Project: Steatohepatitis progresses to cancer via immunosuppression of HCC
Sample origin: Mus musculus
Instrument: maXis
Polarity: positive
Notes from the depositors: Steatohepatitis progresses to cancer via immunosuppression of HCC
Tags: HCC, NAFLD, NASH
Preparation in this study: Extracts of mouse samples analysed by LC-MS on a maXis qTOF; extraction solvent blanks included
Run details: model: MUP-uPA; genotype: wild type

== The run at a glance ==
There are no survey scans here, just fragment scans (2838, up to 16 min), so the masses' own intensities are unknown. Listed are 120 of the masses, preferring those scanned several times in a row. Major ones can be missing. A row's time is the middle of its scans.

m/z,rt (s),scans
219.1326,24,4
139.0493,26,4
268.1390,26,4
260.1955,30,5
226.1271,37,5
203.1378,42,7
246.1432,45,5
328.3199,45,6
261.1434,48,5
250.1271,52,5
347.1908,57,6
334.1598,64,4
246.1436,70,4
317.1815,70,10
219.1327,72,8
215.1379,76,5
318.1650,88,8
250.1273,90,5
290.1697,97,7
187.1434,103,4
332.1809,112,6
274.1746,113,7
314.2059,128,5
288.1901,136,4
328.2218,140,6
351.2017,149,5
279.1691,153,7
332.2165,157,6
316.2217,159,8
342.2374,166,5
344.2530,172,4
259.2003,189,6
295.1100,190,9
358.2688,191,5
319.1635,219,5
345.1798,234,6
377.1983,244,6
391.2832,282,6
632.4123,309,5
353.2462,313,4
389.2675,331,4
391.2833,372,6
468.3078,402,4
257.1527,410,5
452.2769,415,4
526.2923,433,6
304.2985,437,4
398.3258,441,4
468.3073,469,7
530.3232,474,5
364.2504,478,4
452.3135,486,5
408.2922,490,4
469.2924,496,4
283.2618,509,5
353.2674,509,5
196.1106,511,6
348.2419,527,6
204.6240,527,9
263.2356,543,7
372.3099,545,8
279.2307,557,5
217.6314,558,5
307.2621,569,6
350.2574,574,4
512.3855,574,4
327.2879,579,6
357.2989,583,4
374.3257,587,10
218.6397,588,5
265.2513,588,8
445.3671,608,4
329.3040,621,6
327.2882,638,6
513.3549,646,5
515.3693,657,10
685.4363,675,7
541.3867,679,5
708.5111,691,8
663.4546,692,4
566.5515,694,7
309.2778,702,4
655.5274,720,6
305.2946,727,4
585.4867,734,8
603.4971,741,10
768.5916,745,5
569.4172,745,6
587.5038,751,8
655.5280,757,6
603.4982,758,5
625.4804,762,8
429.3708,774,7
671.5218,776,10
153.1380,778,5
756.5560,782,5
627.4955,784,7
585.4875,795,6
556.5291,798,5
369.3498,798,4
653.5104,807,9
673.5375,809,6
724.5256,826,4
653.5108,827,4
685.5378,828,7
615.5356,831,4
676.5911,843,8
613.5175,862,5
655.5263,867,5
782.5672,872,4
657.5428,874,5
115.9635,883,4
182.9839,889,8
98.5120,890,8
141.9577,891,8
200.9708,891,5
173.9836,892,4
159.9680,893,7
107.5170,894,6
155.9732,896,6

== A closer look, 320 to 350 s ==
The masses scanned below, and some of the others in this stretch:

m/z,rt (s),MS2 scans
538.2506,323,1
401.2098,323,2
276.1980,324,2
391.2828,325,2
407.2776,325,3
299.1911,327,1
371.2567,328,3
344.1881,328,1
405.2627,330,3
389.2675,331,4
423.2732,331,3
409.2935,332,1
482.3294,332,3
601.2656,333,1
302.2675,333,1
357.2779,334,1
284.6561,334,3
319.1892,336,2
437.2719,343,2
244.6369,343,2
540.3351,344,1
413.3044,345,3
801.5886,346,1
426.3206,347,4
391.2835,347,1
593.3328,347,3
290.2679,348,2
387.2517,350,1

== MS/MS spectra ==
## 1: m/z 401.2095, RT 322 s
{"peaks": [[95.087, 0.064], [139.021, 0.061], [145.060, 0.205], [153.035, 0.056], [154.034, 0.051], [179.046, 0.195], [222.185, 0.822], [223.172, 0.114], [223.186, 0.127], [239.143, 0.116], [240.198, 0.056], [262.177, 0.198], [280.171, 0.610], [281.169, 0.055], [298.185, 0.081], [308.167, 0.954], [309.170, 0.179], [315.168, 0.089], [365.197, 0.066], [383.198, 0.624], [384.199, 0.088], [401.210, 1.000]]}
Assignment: Likely formula C19H32N2O5S ([M+H]+, ion C19H33N2O5S+). (p = 0.80).
Peaks:
401.210 precursor
383.198 C19H31N2O4S+ loss of H2O
315.168 C18H23N2O3+
308.167 C17H26NO2S+ loss of C2H7NO3
298.185 C16H28NO2S+ loss of C3H5NO3
281.169 C15H25N2OS+ loss of C4H8O4
280.171 C16H26NOS+ loss of C3H7NO4
262.177 C16H24NO2+ loss of C3H9NO3S
222.185 C14H24NO+ loss of C5H9NO4S
179.046 C8H7N2O3+
153.035 C8H9OS+
145.060 C5H9N2O3+
139.021 C7H7OS+

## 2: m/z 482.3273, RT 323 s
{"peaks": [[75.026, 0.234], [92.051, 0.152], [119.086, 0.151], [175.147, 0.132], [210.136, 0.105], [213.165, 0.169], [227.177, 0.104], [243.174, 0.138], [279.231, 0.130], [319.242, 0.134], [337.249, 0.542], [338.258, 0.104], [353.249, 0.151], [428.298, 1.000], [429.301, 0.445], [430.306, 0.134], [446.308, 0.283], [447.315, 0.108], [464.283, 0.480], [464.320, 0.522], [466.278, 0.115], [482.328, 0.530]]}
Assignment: [M+H]+ of C27H47NO4S; a weak lead is CSCCNC(=O)CCC(C)C1CCC2C3C(O)CC4CC(O)CCC4(C)C3CC(O)C12C or something close to it. (p = 0.52). Likely class: Steroids and steroid derivatives. A better scan would help confirm this.
Chance of each structure for C27H47NO4S [M+H]+:
CSCCNC(=O)CCC(C)C1CCC2C3C(O)CC4CC(O)CCC4(C)C3CC(O)C12C (37%)
CSCCNC(=O)CCC(C)C1CCC2C3C(O)C(O)C4CC(O)CCC4(C)C3CCC12C (11%)
not listed (52%)
Peaks:
482.328 precursor
464.320 C27H46NO3S+ loss of H2O
446.308 C27H44NO2S+ loss of 2 H2O
428.298 C27H42NOS+ loss of 3 H2O
337.249 C24H33O+
279.231 C18H31O2+
243.174 C17H23O+
227.177 C17H23+
175.147 C13H19+
119.086 C9H11+
75.026 C3H7S+

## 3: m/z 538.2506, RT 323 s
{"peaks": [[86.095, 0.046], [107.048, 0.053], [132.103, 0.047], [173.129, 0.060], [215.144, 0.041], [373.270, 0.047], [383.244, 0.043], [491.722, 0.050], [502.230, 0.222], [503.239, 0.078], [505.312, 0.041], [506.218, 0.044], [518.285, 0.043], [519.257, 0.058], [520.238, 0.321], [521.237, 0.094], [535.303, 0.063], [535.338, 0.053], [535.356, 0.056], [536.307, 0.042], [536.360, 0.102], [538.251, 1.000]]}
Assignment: Neutral losses: H2O to 520.238, 2 H2O to 502.230. Small ions: 86.095 C5H12N+. Formula: undetermined. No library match.

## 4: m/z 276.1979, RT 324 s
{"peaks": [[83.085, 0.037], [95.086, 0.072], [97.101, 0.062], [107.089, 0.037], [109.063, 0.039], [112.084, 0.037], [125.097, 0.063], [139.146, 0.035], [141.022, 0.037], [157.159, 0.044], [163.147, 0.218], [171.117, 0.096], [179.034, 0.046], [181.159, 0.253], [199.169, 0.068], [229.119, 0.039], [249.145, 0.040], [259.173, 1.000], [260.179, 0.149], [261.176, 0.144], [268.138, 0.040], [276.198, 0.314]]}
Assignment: Ion formula probably C14H30NO2S+. (p = 0.50).
Peaks:
276.198 precursor
259.173 C14H27O2S+ loss of NH3
199.169 C12H23O2+ loss of C2H7NS
181.159 C12H21O+
163.147 C12H19+
157.159 C10H21O+ loss of C4H9NOS
97.101 C7H13+ loss of C7H17NO2S
95.086 C7H11+

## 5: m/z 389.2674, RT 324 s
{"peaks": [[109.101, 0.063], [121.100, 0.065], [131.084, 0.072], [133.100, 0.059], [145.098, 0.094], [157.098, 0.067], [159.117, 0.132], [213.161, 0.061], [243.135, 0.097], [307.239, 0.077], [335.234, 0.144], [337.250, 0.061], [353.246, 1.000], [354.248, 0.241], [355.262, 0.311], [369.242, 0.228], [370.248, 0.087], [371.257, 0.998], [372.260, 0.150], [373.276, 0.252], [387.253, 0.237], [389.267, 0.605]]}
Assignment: Ion formula C24H37O4+; adduct and structure open. (p = 1.00). Likely class: Steroids and steroid derivatives.
Peaks:
389.267 precursor
371.257 C24H35O3+ loss of H2O
353.246 C24H33O2+ loss of 2 H2O
335.234 C24H31O+ loss of 3 H2O
307.239 C23H31+
243.135 C16H19O2+ loss of C8H18O2
213.161 C16H21+ loss of C8H16O4
159.117 C12H15+
133.100 C10H13+
131.084 C10H11+
121.100 C9H13+
109.101 C8H13+

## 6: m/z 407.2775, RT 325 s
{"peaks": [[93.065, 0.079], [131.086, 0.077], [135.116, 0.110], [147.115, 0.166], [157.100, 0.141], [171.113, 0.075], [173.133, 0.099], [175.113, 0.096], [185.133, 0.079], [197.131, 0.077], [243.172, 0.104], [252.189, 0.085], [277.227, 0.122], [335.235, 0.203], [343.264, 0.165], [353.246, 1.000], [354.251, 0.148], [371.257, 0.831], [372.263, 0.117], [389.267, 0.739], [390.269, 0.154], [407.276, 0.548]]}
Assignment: Likely 3-alpha-7-beta-12-keto, CC(CCC(=O)O)C1CCC2C3C(O)CC4CC(O)CCC4(C)C3CC(=O)C12C or a close isomer (C24H38O5, [M+H]+). (p = 0.74).
Chance of each structure for C24H38O5 [M+H]+:
3-alpha-7-beta-12-keto, CC(CCC(=O)O)C1CCC2C3C(O)CC4CC(O)CCC4(C)C3CC(=O)C12C (17%)
CC(CCC(=O)O)C1CCC2C3C(=O)CC4CC(O)CCC4(C)C3C(O)CC12C (9%)
3alpha,12beta-Dihydroxy-11-oxo-5beta-cholan-24-oic Acid, CC(CCC(=O)O)C1CCC2C3CCC4CC(O)CCC4(C)C3C(=O)C(O)C12C (8%)
CC(CCC(=O)O)C1CC(=O)C2C3CCC4CC(O)CCC4(C)C3CC(O)C12C (3%)
not listed (63%)
Peaks:
407.276 precursor
389.267 C24H37O4+ loss of H2O
371.257 C24H35O3+ loss of 2 H2O
353.246 C24H33O2+ loss of 3 H2O
343.264 C23H35O2+ loss of CH2O2 + H2O
335.235 C24H31O+
243.172 C17H23O+ loss of C7H16O4
197.131 C15H17+
185.133 C14H17+
173.133 C13H17+
157.100 C12H13+
147.115 C11H15+
135.116 C10H15+
131.086 C10H11+

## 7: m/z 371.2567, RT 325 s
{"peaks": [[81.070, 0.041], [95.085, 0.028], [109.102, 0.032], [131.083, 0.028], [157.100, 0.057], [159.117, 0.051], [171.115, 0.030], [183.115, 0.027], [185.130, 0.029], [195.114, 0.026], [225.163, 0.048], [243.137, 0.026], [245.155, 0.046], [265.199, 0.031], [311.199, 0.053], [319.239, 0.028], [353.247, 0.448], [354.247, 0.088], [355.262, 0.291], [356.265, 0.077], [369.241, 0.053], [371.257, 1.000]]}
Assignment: Ion formula C24H35O3+; adduct and structure open. May be an in-source fragment. (p = 1.00).
Peaks:
371.257 precursor
353.247 C24H33O2+ loss of H2O
311.199 C21H27O2+ loss of C3H8O
243.137 C16H19O2+ loss of C8H16O
225.163 C17H21+ loss of C7H14O3
195.114 C15H15+ loss of C9H20O3
183.115 C14H15+ loss of C10H20O3
171.115 C13H15+
159.117 C12H15+
157.100 C12H13+
109.102 C8H13+
95.085 C7H11+
81.070 C6H9+

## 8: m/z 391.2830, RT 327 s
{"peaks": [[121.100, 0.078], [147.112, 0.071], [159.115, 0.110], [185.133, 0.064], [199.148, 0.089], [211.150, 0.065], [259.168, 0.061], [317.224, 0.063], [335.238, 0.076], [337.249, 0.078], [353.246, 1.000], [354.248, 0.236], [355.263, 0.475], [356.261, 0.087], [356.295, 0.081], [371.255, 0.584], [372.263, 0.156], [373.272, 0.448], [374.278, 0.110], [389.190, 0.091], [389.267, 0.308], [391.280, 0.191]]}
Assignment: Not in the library, but it fragments like 2b-Hydroxycholate (CC(CCC(=O)O)C1CCC2C3C(O)CC4CC(O)C(O)CC4(C)C3CC(O)C12C) offset by -34.0055 = -H2O2. 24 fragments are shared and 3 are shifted. That gives C24H38O4 ([M+H]+). Treat the relationship as a lead only.
Peaks:
391.280 precursor
355.263 C24H35O2+ loss of 2 H2O
337.249 C24H33O+ loss of 3 H2O
259.168 C17H23O2+ loss of C7H16O2
199.148 C15H19+ loss of C9H20O4
185.133 C14H17+
159.115 C12H15+

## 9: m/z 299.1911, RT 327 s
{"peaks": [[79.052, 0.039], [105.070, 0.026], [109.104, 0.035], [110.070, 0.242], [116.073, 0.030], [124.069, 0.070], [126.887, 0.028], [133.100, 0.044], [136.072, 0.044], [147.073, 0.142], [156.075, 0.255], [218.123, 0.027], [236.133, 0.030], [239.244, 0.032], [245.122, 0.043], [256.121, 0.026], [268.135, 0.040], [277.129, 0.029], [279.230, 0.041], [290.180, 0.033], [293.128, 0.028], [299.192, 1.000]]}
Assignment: Small ions: 105.070 C8H9+. Formula: undetermined. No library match.

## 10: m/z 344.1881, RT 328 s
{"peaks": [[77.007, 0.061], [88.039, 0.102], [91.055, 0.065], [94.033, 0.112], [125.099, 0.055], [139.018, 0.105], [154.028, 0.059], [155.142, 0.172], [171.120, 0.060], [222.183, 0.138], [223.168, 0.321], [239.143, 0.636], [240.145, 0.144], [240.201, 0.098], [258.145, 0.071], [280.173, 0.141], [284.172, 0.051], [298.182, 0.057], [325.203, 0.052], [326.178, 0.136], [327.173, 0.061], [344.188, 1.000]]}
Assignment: Ion formula probably C17H30NO4S+. A better scan would help confirm this. (p = 0.78).
Peaks:
344.188 precursor
326.178 C17H28NO3S+ loss of H2O
298.182 C16H28NO2S+ loss of CH2O2
280.173 C16H26NOS+ loss of CH2O2 + H2O
258.145 C16H20NO2+
223.168 C14H23O2+ loss of C3H7NO2S
222.183 C14H24NO+ loss of C3H6O3S
171.120 C10H19S+ loss of C7H11NO4
155.142 C10H19O+ loss of C7H11NO3S
94.033 C2H8NOS+
91.055 C7H7+
88.039 C3H6NO2+

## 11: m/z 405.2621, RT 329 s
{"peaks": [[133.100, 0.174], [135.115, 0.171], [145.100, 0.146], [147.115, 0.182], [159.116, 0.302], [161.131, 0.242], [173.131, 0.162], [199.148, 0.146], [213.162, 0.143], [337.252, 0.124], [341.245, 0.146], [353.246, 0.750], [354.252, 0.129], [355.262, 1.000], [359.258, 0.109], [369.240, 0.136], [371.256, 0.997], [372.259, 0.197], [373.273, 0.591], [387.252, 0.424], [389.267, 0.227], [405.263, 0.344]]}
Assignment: Ion formula C24H37O5+; adduct and structure open.

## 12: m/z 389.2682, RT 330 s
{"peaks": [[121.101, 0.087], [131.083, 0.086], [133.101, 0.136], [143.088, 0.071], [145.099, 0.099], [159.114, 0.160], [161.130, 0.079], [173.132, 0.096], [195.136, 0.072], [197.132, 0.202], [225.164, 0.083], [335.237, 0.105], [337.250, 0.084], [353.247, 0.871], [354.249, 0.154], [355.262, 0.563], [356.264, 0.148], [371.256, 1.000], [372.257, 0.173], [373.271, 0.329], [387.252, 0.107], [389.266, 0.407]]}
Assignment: Ion formula C24H37O4+; adduct and structure open. (p = 1.00).
Peaks:
389.266 precursor
371.256 C24H35O3+ loss of H2O
353.247 C24H33O2+ loss of 2 H2O
335.237 C24H31O+ loss of 3 H2O
225.164 C17H21+ loss of C7H16O4
197.132 C15H17+ loss of C9H20O4
195.136 C12H19O2+ loss of C12H18O2
173.132 C13H17+
145.099 C11H13+
133.101 C10H13+
121.101 C9H13+

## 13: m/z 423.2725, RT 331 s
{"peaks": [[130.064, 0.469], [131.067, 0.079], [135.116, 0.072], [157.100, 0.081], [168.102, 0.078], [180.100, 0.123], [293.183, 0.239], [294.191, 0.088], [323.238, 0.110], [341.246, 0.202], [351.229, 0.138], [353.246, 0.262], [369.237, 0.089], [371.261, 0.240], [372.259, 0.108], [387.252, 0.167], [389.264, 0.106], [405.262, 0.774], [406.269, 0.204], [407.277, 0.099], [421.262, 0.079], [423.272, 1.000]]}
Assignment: Ion formula C24H39O6+; adduct and structure open. A better scan would help confirm this. (p = 0.91).
Chance of each structure for C24H38O6 [M+H]+:
CC(CCC(=O)O)C1CCC2C(C(=O)O)C(C3(C)CCCCC3C(=O)O)CCC12C (4%)
CC(CCC(=O)O)C1CCC2C3C(O)CC4CC(O)CCC4(C)C3(O)CC(=O)C12C (3%)
CC(CCC(=O)O)C1CCC2C3C(O)CC4CC(O)CCC4(C)C3C(=O)C(O)C12C (3%)
not listed (90%)
Peaks:
423.272 precursor
405.262 C24H37O5+ loss of H2O
387.252 C24H35O4+ loss of 2 H2O
369.237 C24H33O3+ loss of 3 H2O
351.229 C24H31O2+
341.246 C23H33O2+
323.238 C23H31O+
157.100 C12H13+
135.116 C10H15+

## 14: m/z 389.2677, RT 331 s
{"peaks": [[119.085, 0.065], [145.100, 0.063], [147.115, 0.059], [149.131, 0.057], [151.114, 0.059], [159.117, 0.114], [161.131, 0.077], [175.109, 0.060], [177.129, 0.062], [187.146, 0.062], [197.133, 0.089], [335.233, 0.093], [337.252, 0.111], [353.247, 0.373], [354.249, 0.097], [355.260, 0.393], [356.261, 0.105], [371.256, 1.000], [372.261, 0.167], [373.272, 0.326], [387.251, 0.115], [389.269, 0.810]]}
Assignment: Ion formula C24H37O4+; adduct and structure open. (p = 1.00). Likely class: Steroids and steroid derivatives.
Peaks:
389.269 precursor
371.256 C24H35O3+ loss of H2O
353.247 C24H33O2+ loss of 2 H2O
335.233 C24H31O+ loss of 3 H2O
197.133 C15H17+ loss of C9H20O4
187.146 C14H19+
161.131 C12H17+
159.117 C12H15+
149.131 C11H17+
147.115 C11H15+
145.100 C11H13+
119.085 C9H11+

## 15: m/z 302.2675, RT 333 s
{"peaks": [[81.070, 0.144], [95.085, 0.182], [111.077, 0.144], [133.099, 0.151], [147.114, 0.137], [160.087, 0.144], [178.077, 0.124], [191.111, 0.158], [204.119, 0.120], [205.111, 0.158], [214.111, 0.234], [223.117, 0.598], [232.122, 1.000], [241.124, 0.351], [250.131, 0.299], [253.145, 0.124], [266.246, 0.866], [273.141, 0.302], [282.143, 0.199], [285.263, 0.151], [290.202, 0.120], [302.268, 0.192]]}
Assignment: Ion formula probably C17H36NO3+. A better scan would help confirm this. Much of the strong signal is not assigned to this ion.

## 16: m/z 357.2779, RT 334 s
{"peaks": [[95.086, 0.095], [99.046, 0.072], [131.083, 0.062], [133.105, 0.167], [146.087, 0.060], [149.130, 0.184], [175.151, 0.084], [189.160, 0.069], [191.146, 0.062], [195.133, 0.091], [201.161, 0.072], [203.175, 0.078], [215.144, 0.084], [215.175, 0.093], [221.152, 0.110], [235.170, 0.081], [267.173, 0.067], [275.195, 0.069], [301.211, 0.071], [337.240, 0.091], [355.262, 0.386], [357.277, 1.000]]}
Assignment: Ion formula probably C24H37O2+.

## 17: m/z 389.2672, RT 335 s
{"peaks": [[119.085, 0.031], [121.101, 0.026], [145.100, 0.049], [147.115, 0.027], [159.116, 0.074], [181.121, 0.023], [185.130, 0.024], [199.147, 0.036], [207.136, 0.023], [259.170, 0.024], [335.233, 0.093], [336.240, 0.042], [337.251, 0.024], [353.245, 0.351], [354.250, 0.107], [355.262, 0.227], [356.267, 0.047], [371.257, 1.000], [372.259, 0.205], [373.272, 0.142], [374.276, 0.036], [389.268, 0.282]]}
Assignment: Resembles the [M+H-H2O]+ spectrum of 12-Ketolithocholic acid (CC(CCC(=O)O)C1CCC2C3CCC4CC(O)CCC4(C)C3CC(=O)C12C, m/z 373.2737); the precursor differs by +O. 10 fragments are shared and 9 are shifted. That gives C24H37O4+. The link is tentative.
Peaks:
389.268 precursor
371.257 C24H35O3+ loss of H2O
353.245 C24H33O2+ loss of 2 H2O
335.233 C24H31O+ loss of 3 H2O
259.170 C17H23O2+ loss of C7H14O2
207.136 C13H19O2+ loss of C11H18O2
199.147 C15H19+ loss of C9H18O4
185.130 C14H17+
159.116 C12H15+
147.115 C11H15+
145.100 C11H13+
121.101 C9H13+
119.085 C9H11+

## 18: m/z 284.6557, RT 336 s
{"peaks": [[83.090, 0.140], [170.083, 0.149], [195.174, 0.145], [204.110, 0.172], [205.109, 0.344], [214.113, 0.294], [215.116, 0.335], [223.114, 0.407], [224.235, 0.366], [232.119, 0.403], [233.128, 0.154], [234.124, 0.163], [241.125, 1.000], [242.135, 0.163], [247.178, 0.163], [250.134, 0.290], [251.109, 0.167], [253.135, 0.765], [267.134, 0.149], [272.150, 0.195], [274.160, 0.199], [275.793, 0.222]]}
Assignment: Formula: undetermined. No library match.

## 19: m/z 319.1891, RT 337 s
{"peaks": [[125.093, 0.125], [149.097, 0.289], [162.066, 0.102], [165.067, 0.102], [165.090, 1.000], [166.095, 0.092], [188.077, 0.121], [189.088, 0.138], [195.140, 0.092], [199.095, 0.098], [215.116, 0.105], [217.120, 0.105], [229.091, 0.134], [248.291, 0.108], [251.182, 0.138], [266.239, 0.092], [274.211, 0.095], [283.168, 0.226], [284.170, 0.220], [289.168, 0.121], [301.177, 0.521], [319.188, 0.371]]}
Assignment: Ion formula C19H27O4+; adduct and structure open. (p = 0.94).
Peaks:
319.188 precursor
301.177 C19H25O3+ loss of H2O
283.168 C19H23O2+ loss of 2 H2O
217.120 C14H17O2+ loss of C5H10O2
199.095 C10H15O4+ loss of C9H12
165.090 C10H13O2+ loss of C9H14O2
149.097 C10H13O+ loss of C9H14O3

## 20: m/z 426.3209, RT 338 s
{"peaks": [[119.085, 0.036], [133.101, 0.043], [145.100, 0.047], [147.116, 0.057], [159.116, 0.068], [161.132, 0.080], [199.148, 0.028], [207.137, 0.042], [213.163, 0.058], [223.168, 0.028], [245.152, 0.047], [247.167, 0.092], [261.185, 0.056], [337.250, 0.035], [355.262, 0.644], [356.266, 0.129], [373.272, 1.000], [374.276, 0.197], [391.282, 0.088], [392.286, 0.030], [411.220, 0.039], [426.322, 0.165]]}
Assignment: Level 2: cholic acid | C24H40O5 | [M+NH4]+ | CC(CCC(=O)O)C1CCC2C3C(O)CC4CC(O)CCC4(C)C3CC(O)C12C.
Peaks:
426.322 precursor
391.282 C24H39O4+ loss of H2O + NH3
373.272 C24H37O3+ loss of 2 H2O + NH3
355.262 C24H35O2+
337.250 C24H33O+
213.163 C16H21+
199.148 C15H19+
161.132 C12H17+
159.116 C12H15+
147.116 C11H15+
145.100 C11H13+
133.101 C10H13+
119.085 C9H11+

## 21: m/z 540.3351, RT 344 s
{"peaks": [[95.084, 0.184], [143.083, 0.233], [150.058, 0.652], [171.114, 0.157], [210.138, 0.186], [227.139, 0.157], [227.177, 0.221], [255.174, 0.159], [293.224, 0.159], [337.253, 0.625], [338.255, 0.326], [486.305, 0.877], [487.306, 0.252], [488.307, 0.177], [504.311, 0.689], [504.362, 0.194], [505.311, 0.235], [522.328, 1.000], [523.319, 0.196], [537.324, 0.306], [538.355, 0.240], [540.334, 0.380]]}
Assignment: Tentatively Met-CA, CSCCC(NC(=O)CCC(C)C1CCC2C3C(O)CC4CC(O)CCC4(C)C3CC(O)C12C)C(=O)O (C29H49NO6S, [M+H]+). (p = 0.55).
Chance of each structure for C29H49NO6S [M+H]+:
Met-CA, CSCCC(NC(=O)CCC(C)C1CCC2C3C(O)CC4CC(O)CCC4(C)C3CC(O)C12C)C(=O)O (55%)
not listed (45%)
Peaks:
540.334 precursor
522.328 C29H48NO5S+ loss of H2O
504.311 C29H46NO4S+ loss of 2 H2O
486.305 C29H44NO3S+ loss of 3 H2O
338.255 C16H36NO6+
337.253 C21H37OS+
293.224 C22H29+
255.174 C18H23O+
227.177 C17H23+
150.058 C5H12NO2S+
95.084 C7H11+

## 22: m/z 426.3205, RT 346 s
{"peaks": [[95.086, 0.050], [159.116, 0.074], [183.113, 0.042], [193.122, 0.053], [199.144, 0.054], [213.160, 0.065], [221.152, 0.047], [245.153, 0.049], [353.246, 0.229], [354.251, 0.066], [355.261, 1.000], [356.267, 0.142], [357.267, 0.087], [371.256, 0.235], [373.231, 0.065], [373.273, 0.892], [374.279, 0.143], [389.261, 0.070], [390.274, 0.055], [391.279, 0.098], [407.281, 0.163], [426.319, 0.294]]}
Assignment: Tentative: cholic acid (C24H40O5, [M+NH4]+), C1CC2(C)C(CC1O)CC(O)C1C2CC(O)C2(C)C(C(C)CCC(=O)O)CCC12, or a close isomer.
Peaks:
426.319 precursor
373.273 C24H37O3+ loss of 2 H2O + NH3
355.261 C24H35O2+
159.116 C12H15+
95.086 C7H11+

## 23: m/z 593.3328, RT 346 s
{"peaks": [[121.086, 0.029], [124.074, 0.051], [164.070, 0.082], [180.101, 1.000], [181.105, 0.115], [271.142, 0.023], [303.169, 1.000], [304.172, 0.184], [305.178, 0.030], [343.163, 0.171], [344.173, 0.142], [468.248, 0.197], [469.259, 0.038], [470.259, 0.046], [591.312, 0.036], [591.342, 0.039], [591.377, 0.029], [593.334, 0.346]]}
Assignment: Likely formula C33H44N4O6 ([M+H]+, ion C33H45N4O6+). (p = 0.98).
Chance of each structure for C33H44N4O6 [M+H]+:
Urobilinogen, CCC1=C(C)C(Cc2[nH]c(Cc3[nH]c(CC4NC(=O)C(C)=C4CC)c(C)c3CCC(=O)O)c(CCC(=O)O)c2C)NC1=O (47%)
CCC1=C(C)C(Cc2[nH]c(Cc3[nH]c(CC4NC(=O)C(CC)=C4C)c(C)c3CCC(=O)O)c(CCC(=O)O)c2C)NC1=O (14%)
not listed (39%)
Peaks:
593.334 precursor
470.259 C26H36N3O5+ loss of C7H9NO
344.173 C22H22N3O+
303.169 C17H23N2O3+
180.101 C10H14NO2+
164.070 C9H10NO2+
124.074 C7H10NO+

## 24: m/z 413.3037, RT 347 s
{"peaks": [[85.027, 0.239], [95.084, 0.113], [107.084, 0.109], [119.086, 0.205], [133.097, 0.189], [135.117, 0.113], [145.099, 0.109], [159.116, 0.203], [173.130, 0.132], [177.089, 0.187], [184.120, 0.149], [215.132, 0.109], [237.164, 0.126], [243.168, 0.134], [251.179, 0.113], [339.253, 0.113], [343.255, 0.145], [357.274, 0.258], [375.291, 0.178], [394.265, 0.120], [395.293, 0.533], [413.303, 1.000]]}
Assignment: Ion formula C27H41O3+; adduct and structure open. (p = 0.97).
Peaks:
413.303 precursor
395.293 C27H39O2+ loss of H2O
375.291 C24H39O3+ loss of C3H2
357.274 C24H37O2+ loss of C3H4O
251.179 C19H23+ loss of C8H18O3
237.164 C18H21+ loss of C9H20O3
177.089 C11H13O2+
159.116 C12H15+
135.117 C10H15+
119.086 C9H11+
107.084 C8H11+
95.084 C7H11+
85.027 C4H5O2+

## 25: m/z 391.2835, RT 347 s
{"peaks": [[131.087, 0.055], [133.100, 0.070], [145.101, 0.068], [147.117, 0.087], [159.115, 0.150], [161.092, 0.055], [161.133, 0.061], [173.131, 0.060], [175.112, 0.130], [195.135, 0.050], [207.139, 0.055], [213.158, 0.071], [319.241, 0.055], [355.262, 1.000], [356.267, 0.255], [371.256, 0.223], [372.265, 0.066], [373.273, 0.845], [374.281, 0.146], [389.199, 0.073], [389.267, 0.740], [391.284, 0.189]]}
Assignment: Appears at about the same time as scan 20, and together they fit one molecule, C24H40O5, as [M+NH4]+ there and [M+H-H2O]+ here. So this ion is probably C24H39O4+.
Peaks:
391.284 precursor
373.273 C24H37O3+ loss of H2O
355.262 C24H35O2+ loss of 2 H2O
319.241 C24H31+
207.139 C13H19O2+ loss of C11H20O2
195.135 C12H19O2+ loss of C12H20O2
175.112 C12H15O+
173.131 C13H17+
161.133 C12H17+
159.115 C12H15+
147.117 C11H15+
145.101 C11H13+
133.100 C10H13+

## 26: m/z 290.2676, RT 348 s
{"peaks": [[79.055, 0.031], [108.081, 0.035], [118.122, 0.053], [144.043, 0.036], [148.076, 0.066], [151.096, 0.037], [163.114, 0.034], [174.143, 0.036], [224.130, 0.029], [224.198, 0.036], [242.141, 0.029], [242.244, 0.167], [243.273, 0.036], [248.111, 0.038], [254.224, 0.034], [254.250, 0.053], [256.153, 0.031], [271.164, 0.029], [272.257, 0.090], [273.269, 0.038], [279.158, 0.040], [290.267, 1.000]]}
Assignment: Ion formula probably C16H36NO3+. A better scan would help confirm this.

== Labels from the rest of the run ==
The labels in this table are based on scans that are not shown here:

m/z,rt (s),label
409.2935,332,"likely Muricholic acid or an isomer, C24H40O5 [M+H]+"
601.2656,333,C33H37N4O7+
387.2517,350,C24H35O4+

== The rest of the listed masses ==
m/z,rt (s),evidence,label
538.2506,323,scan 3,unlabelled
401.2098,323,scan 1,probably C19H32N2O5S [M+H]+
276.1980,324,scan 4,tentatively C14H30NO2S+
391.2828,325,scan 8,probably C24H38O4 [M+H]+
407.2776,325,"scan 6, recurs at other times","likely 3-alpha-7-beta-12-keto or an isomer, C24H38O5 [M+H]+ (perhaps background, or a peak's tail)"
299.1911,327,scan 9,unlabelled
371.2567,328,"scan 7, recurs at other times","C24H35O3+ (perhaps background, or a peak's tail)"
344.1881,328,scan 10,tentatively C17H30NO4S+
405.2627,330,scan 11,probably C24H37O5+
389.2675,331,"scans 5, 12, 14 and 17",C24H37O4+
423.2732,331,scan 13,probably C24H39O6+
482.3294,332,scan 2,"tentatively CSCCNC(=O)CCC(C)C1CCC2C3C(O)CC4CC(O)CCC4(C)C3CC(O)C12C or an isomer, C27H47NO4S [M+H]+"
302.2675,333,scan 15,tentatively C17H36NO3+ (the spectrum may be mixed)
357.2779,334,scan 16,tentatively C24H37O2+
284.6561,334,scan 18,unlabelled
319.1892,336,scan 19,C19H27O4+
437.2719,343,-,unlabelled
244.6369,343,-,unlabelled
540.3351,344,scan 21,"tentatively Met-CA, C29H49NO6S [M+H]+"
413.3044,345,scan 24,C27H41O3+
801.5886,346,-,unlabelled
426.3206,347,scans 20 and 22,"putatively cholic acid, C24H40O5 [M+NH4]+"
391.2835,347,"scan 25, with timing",probably [M+H-H2O]+ of the molecule that gives 426.3206 (putatively cholic acid)
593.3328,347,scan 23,probably C33H44N4O6 [M+H]+
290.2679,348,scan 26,tentatively C16H36NO3+

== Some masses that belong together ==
- At 347 s, 2 masses probably come from one molecule, putatively cholic acid (C24H40O5): 426.3206 [M+NH4]+ and 391.2835 [M+H-H2O]+.